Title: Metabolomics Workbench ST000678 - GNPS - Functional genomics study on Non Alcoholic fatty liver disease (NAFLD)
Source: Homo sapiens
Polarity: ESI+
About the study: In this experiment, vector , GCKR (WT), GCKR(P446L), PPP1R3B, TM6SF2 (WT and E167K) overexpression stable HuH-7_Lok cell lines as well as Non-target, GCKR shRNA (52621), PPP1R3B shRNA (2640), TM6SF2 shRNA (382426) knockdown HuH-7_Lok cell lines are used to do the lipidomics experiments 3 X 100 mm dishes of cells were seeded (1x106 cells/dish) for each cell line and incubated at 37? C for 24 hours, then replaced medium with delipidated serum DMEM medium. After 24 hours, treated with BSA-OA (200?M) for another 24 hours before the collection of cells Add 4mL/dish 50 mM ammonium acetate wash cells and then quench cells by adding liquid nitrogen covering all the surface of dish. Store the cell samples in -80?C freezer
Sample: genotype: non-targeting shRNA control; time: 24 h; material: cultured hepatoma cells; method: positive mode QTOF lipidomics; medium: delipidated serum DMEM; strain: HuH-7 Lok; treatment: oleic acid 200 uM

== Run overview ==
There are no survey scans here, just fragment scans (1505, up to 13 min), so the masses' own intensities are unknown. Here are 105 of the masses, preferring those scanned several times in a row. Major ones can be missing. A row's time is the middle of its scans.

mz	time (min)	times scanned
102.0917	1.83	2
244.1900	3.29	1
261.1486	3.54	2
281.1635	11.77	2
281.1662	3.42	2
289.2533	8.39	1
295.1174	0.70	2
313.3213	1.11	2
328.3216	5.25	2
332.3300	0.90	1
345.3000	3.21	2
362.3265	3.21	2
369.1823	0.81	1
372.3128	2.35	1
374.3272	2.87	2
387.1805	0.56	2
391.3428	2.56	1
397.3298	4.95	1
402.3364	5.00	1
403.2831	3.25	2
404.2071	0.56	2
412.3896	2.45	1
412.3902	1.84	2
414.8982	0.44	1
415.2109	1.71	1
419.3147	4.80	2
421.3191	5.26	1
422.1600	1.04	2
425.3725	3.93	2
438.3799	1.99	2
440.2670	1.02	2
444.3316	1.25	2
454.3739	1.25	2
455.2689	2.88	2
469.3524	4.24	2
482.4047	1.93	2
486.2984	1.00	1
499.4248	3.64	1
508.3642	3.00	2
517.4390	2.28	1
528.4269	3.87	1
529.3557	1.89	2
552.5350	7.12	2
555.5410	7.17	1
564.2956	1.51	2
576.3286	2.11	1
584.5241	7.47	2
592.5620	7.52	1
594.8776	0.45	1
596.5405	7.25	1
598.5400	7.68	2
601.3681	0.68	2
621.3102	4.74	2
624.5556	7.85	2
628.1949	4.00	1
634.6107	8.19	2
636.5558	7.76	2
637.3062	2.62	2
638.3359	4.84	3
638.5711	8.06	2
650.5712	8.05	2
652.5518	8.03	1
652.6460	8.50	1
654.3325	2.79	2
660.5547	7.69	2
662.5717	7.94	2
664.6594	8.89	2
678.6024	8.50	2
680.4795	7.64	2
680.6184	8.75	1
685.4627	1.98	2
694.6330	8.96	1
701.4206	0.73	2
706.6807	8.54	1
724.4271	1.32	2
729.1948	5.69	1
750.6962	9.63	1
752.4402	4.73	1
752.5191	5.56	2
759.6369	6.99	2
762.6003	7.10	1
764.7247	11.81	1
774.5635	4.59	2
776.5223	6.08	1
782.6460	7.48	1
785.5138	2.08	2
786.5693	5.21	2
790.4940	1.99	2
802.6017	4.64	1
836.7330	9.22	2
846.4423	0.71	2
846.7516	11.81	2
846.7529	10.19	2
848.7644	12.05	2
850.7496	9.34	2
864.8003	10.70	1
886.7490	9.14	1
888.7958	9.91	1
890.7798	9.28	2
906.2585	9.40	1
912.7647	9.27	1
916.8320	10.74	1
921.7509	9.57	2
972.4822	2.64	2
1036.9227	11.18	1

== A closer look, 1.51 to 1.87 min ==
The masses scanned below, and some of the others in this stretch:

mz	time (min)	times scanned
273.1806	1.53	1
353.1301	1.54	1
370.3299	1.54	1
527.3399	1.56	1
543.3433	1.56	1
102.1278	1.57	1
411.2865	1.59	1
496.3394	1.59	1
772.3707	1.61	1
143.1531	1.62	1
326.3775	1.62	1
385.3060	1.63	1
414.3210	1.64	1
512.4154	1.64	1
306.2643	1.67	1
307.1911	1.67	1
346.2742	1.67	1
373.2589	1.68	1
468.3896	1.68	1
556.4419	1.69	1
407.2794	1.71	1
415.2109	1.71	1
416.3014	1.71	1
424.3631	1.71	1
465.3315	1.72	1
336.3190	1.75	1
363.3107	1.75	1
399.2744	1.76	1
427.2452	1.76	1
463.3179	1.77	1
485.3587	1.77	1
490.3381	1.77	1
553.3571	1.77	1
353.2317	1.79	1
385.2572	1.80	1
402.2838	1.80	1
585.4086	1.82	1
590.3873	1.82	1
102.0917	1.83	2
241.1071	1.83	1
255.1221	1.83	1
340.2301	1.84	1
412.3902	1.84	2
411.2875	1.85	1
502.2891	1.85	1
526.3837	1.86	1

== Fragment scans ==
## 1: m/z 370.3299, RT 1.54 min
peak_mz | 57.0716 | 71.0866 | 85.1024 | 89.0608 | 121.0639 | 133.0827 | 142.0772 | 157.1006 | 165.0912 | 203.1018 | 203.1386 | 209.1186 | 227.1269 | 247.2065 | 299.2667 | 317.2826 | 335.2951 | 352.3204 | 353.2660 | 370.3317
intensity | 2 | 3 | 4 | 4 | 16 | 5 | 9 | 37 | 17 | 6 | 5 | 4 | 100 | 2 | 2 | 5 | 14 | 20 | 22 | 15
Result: Neutral losses: H2O to 352.3204, H2O + NH3 to 335.2951. Ion formula probably C22H44NO3+. This scan alone may not settle the call.

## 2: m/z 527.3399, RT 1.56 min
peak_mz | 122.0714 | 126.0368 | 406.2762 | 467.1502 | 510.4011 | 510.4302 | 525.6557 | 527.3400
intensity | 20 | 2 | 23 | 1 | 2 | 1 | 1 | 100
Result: Ion C30H47N4O2S+, likely [M]+ of C30H47N4O2S; structure open. (p = 0.94). Likely class: Diazines.
Candidates for C30H47N4O2S [M]+, with the chance of each:
  CCCCCC=CCC=CCCCCCCCC(=O)OCCc1sc[n+](Cc2cnc(C)nc2N)c1C (in silico): 0.13
  CCCCCC=CCC=CCCCCCCCC(=O)Nc1nc(C)ncc1C[n+]1csc(CCO)c1C (in silico): 0.06
  none of these: 0.81

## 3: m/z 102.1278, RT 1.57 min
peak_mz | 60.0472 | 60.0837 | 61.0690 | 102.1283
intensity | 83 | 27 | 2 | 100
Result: Ion formula probably C6H16N+.

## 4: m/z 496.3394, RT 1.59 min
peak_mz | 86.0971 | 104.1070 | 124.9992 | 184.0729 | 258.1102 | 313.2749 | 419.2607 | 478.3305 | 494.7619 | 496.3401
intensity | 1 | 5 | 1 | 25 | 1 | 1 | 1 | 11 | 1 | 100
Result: Fragment formulas: 478.3305 C24H49NO6P+, 313.2749 C19H37O3+, 184.0729 C5H15NO4P+, 124.9992 C2H6O4P+, 104.1070 C5H14NO+. Fragments are those of a lysophosphatidylcholine. Mass fits LPC 16:0, C24H50NO7P, as [M+H]+.

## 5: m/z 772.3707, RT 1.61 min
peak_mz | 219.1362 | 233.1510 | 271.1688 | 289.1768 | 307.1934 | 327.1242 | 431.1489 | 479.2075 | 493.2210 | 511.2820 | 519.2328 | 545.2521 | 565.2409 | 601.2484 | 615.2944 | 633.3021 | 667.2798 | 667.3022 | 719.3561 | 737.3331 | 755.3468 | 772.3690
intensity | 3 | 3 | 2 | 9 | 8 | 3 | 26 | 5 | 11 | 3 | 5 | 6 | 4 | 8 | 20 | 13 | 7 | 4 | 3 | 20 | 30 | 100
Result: Neutral losses: NH3 to 755.3468, H2O + NH3 to 737.3331. No confident formula. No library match.

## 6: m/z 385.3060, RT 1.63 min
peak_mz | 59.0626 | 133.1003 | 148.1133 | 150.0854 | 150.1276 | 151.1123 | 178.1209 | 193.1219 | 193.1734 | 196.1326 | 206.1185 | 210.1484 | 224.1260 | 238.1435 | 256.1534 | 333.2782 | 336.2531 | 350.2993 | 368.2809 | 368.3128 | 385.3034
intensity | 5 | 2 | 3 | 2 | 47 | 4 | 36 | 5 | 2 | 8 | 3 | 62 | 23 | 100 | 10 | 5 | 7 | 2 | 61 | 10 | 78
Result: Neutral losses: NH3 to 368.2809. Ion formula probably C21H41N2O4+. (p = 0.55)

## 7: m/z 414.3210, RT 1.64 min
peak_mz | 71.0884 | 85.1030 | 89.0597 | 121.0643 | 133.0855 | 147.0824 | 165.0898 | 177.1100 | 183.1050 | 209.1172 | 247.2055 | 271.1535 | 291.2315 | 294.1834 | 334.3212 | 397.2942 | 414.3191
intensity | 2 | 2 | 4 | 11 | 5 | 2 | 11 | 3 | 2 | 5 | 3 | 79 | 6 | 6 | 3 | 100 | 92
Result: Ion C23H44NO5+, likely [M+NH4]+ of C23H40O5; structure open. (p = 0.92)

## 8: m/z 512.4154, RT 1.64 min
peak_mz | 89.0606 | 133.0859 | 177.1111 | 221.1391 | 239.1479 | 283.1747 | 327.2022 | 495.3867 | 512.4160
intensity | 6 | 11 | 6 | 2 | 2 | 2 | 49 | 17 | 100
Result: Ion C26H58NO8+, likely [M+NH4]+ of C26H54O8; structure open. (p = 0.97). Likely class: Organooxygen compounds.
Candidates for C26H54O8 [M+NH4]+, with the chance of each:
  Dodecylheptaglycol, CCCCCCCCCCCCOCCOCCOCCOCCOCCOCCOCCO: 0.18
  CCCCCCCCCCC(C)OCCOCCOCCOCCOCCOCCOCCO (in silico): 0.07
  CCCCCCCC(CCCC)OCCOCCOCCOCCOCCOCCOCCO: 0.06
  none of these: 0.69

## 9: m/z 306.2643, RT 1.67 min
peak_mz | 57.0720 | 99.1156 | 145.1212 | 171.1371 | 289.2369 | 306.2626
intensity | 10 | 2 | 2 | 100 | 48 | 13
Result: Neutral losses: NH3 to 289.2369. Ion C16H36NO4+, likely [M+NH4]+ of C16H32O4; structure open. Much of the strong signal is not assigned to this ion.

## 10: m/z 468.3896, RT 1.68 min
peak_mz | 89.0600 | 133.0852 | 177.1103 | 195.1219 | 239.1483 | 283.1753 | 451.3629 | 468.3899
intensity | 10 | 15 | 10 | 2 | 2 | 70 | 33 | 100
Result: Ion C24H54NO7+, likely [M+NH4]+ of C24H50O7; structure open. (p = 0.98). Likely class: Organooxygen compounds.
Candidates for C24H50O7 [M+NH4]+, with the chance of each:
  Hexaethylene glycol monododecyl ether, CCCCCCCCCCCCOCCOCCOCCOCCOCCOCCO: 0.45
  CCCCCCCCCCC(C)OCCOCCOCCOCCOCCOCCO (in silico): 0.04
  CCCCCCCC(CCCC)OCCOCCOCCOCCOCCOCCO: 0.03
  none of these: 0.48

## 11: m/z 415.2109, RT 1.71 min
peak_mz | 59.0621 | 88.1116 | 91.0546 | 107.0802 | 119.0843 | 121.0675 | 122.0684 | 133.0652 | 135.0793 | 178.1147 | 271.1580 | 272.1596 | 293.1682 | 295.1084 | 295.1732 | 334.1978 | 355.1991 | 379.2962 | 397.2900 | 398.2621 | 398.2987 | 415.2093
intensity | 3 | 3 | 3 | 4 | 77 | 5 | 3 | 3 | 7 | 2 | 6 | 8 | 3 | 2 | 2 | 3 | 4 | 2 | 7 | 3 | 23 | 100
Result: Peaks explained: 135.0793 C9H11O+, 133.0652 C9H9O+. Ion formula probably C24H31O6+.

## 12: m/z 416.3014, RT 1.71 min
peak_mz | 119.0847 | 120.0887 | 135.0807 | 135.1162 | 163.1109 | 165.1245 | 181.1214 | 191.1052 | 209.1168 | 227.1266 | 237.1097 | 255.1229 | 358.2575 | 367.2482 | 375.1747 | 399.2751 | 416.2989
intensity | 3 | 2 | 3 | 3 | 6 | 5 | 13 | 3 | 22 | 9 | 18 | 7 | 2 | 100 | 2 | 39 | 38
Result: Neutral losses: NH3 to 399.2751. Formula candidates: C22H42NO6+ 0.78. Top candidate: [M+NH4]+ of C22H38O6. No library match.

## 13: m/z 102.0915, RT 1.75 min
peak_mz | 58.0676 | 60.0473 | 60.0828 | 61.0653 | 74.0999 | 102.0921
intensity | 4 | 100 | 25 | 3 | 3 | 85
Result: Ion formula probably C5H12NO+.

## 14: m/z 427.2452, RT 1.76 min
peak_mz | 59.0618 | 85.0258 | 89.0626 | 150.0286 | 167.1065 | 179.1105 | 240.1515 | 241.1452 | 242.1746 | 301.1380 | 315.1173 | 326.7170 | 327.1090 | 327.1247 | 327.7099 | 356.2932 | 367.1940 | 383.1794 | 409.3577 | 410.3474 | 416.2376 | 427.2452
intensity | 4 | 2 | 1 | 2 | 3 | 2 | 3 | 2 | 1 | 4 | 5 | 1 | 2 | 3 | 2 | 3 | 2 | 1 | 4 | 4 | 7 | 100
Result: Ion formula probably C24H36NaO5+.

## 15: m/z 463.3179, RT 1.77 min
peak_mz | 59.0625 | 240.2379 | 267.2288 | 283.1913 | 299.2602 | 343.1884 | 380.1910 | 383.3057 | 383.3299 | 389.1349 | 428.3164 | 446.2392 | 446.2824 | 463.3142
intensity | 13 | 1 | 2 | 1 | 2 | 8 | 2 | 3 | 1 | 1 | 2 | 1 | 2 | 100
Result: Ion formula probably C26H43N2O5+. Another ion of the same compound would help confirm this.

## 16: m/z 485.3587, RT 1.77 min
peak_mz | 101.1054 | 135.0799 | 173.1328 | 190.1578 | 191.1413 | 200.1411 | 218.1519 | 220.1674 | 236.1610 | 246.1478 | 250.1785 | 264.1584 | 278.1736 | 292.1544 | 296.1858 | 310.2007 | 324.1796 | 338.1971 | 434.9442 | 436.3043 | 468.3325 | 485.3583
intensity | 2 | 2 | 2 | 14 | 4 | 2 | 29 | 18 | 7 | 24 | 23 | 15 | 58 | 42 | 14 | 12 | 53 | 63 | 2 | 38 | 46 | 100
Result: Neutral losses: NH3 to 468.3325. Formula candidates: C26H49N2O6+ 0.62. Top candidate: [M+NH4]+ of C26H45NO6. Under C26H49N2O6+: assigned ions: 468.3325 C26H46NO6+, 436.3043 C25H42NO5+, 250.1785 C15H24NO2+, 246.1478 C15H20NO2+. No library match.

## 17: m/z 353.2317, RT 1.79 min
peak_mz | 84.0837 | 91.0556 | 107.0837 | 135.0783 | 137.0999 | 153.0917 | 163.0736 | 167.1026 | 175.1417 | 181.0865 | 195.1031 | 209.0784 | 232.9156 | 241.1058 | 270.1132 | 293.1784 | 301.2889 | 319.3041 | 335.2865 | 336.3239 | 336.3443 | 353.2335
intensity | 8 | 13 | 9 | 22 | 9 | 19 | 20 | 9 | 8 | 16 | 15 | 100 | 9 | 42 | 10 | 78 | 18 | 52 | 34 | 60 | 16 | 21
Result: Ion formula probably C20H33O5+.

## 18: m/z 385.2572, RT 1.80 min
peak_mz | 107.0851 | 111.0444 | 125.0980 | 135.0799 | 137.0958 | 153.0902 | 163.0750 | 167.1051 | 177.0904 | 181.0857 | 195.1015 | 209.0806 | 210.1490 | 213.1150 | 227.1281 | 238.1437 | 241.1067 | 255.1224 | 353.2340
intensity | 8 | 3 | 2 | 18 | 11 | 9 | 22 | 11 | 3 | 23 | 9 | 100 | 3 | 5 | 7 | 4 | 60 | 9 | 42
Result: Ion C21H37O6+, likely [M+H]+ of C21H36O6; structure open. (p = 0.85)

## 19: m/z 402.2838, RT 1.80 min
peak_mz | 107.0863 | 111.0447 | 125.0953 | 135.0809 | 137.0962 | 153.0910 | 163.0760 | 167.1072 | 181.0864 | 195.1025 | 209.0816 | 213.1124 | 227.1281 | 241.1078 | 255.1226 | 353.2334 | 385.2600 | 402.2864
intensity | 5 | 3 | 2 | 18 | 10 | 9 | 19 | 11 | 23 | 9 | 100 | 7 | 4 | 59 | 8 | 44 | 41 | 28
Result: Elutes with scan 18, and together they fit one molecule, C21H36O6, as [M+H]+ there and [M+NH4]+ here. That would make the ion C21H40NO6+.

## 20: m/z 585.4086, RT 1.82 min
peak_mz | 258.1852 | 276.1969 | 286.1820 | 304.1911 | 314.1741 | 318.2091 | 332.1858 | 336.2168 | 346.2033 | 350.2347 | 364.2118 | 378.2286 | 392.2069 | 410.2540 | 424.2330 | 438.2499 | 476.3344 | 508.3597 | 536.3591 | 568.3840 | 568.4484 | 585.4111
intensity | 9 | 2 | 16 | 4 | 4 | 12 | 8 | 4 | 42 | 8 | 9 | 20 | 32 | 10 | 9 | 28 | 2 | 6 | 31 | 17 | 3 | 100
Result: Neutral losses: NH3 to 568.3840. No confident formula. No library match.

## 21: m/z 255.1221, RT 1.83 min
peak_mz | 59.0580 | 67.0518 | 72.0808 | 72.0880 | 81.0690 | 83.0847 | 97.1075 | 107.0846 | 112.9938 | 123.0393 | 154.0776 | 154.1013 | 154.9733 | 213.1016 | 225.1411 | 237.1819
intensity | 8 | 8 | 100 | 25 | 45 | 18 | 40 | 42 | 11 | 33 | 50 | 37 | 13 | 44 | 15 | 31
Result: Ion formula probably C13H19O5+. This spectrum alone may not be enough to confirm it.

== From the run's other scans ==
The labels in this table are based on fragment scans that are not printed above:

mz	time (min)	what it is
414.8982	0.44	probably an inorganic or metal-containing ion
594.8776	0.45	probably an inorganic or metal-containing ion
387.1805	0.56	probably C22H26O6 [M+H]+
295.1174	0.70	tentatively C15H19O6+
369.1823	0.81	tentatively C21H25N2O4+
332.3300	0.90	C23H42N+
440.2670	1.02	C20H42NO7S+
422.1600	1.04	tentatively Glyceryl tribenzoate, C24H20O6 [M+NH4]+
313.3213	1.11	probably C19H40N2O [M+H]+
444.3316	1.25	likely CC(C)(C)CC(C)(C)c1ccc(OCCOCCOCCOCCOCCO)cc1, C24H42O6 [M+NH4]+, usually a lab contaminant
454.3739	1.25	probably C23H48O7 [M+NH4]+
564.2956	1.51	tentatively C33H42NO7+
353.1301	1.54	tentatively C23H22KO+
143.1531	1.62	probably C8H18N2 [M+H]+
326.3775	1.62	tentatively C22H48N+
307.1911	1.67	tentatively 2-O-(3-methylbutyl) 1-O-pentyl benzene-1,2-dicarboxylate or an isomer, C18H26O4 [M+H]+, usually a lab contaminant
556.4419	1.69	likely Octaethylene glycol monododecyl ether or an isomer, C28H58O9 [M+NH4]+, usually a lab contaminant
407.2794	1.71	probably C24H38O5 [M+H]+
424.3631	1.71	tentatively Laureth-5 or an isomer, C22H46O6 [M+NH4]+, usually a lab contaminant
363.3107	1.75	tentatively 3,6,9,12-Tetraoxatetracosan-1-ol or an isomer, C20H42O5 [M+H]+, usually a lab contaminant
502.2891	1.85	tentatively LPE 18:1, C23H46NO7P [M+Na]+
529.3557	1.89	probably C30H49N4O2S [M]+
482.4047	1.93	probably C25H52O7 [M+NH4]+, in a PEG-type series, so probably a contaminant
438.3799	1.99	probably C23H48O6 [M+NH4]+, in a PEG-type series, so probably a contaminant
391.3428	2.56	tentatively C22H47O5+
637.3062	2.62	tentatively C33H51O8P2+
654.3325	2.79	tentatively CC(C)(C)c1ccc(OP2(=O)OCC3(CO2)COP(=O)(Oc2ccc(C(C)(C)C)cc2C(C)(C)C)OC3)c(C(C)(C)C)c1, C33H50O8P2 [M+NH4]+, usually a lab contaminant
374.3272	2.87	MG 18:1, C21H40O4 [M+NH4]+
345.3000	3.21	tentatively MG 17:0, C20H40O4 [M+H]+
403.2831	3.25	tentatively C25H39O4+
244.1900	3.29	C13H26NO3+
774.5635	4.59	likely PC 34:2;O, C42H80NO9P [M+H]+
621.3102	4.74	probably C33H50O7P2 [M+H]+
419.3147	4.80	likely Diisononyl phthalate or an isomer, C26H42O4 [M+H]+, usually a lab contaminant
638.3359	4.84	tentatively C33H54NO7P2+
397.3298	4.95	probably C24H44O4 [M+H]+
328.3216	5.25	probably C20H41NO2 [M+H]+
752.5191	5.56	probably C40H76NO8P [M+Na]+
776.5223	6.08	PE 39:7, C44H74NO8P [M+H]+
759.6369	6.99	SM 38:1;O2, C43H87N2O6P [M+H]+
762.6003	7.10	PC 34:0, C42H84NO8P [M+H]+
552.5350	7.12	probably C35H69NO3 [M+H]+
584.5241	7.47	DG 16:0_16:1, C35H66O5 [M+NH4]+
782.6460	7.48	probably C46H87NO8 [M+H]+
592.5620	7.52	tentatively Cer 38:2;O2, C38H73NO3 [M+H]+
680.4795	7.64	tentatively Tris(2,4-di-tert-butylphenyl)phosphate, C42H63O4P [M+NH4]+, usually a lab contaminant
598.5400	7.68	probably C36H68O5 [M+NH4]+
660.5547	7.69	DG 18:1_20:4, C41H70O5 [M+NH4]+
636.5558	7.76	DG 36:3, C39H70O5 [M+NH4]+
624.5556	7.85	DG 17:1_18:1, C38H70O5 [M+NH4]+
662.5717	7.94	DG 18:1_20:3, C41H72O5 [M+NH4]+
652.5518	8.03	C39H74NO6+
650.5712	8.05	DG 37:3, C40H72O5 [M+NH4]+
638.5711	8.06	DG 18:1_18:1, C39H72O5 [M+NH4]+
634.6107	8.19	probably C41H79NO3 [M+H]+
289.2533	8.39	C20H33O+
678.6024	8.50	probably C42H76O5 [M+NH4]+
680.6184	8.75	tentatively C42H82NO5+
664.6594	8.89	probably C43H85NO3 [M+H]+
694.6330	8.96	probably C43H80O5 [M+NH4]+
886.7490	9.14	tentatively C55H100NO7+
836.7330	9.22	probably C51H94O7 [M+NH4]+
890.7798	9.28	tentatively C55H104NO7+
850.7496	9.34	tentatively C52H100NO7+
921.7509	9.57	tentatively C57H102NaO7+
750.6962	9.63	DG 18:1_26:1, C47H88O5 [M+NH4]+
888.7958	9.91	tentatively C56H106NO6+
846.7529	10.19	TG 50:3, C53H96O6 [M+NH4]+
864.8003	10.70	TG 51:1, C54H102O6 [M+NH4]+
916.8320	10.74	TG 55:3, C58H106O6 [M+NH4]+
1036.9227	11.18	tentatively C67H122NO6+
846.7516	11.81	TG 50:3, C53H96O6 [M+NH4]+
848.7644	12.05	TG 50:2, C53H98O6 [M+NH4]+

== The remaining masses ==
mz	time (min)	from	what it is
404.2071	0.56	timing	probably [M+NH4]+ of the molecule that gives 387.1805 (C22H26O6)
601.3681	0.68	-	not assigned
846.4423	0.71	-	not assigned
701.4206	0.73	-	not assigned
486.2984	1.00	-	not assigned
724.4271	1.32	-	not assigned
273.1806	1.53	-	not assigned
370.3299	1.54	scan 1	tentatively C22H44NO3+
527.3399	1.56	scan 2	probably C30H47N4O2S [M]+
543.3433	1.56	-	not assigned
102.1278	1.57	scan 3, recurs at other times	tentatively C6H16N+ (perhaps background, or a peak's tail)
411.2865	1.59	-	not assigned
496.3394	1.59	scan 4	LPC 16:0, C24H50NO7P [M+H]+
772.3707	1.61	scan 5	not assigned
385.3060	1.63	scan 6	tentatively C21H41N2O4+
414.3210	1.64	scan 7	probably C23H40O5 [M+NH4]+
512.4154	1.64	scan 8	probably C26H54O8 [M+NH4]+, in a PEG-type series, so probably a contaminant
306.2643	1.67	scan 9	probably C16H32O4 [M+NH4]+ (the spectrum may be mixed)
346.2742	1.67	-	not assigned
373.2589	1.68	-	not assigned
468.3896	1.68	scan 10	probably C24H50O7 [M+NH4]+, in a PEG-type series, so probably a contaminant
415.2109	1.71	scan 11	tentatively C24H31O6+
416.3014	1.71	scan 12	not assigned
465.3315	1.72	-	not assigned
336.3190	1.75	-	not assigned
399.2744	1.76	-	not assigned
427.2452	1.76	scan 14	tentatively C24H36NaO5+
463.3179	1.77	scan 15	tentatively C26H43N2O5+
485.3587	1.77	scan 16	not assigned
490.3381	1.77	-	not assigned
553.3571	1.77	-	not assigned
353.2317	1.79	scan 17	tentatively C20H33O5+
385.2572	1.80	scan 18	probably C21H36O6 [M+H]+
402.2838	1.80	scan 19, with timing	probably [M+NH4]+ of the molecule that gives 385.2572 (C21H36O6)
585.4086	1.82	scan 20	not assigned
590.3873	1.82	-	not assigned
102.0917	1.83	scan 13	tentatively C5H12NO+
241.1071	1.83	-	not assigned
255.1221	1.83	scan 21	tentatively C13H19O5+
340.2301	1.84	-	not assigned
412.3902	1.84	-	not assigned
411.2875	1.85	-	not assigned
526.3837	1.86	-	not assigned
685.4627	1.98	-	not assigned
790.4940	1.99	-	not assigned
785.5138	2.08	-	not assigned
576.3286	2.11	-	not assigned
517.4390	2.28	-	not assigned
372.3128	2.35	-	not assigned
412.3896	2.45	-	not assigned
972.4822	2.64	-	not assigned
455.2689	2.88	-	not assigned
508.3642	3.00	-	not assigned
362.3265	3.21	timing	probably [M+NH4]+ of the molecule that gives 345.3000 (tentatively MG 17:0)
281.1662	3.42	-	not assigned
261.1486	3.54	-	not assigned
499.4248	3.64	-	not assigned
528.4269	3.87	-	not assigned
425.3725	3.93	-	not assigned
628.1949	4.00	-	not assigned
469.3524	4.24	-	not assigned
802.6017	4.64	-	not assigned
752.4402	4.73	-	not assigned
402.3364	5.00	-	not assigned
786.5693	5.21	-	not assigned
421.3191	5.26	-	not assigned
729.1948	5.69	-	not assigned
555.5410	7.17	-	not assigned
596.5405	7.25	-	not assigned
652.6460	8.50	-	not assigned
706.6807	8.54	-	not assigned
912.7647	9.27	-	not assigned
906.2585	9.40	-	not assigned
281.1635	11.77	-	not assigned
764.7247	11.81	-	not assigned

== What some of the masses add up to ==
- At 0.56 min, 2 masses probably come from one molecule, C22H26O6: 387.1805 [M+H]+ and 404.2071 [M+NH4]+.
- At 1.80 min, 2 masses probably come from one molecule, C21H36O6: 385.2572 [M+H]+ and 402.2838 [M+NH4]+.
- At 3.21 min, 2 masses probably come from one molecule, tentatively MG 17:0 (C20H40O4): 345.3000 [M+H]+ and 362.3265 [M+NH4]+.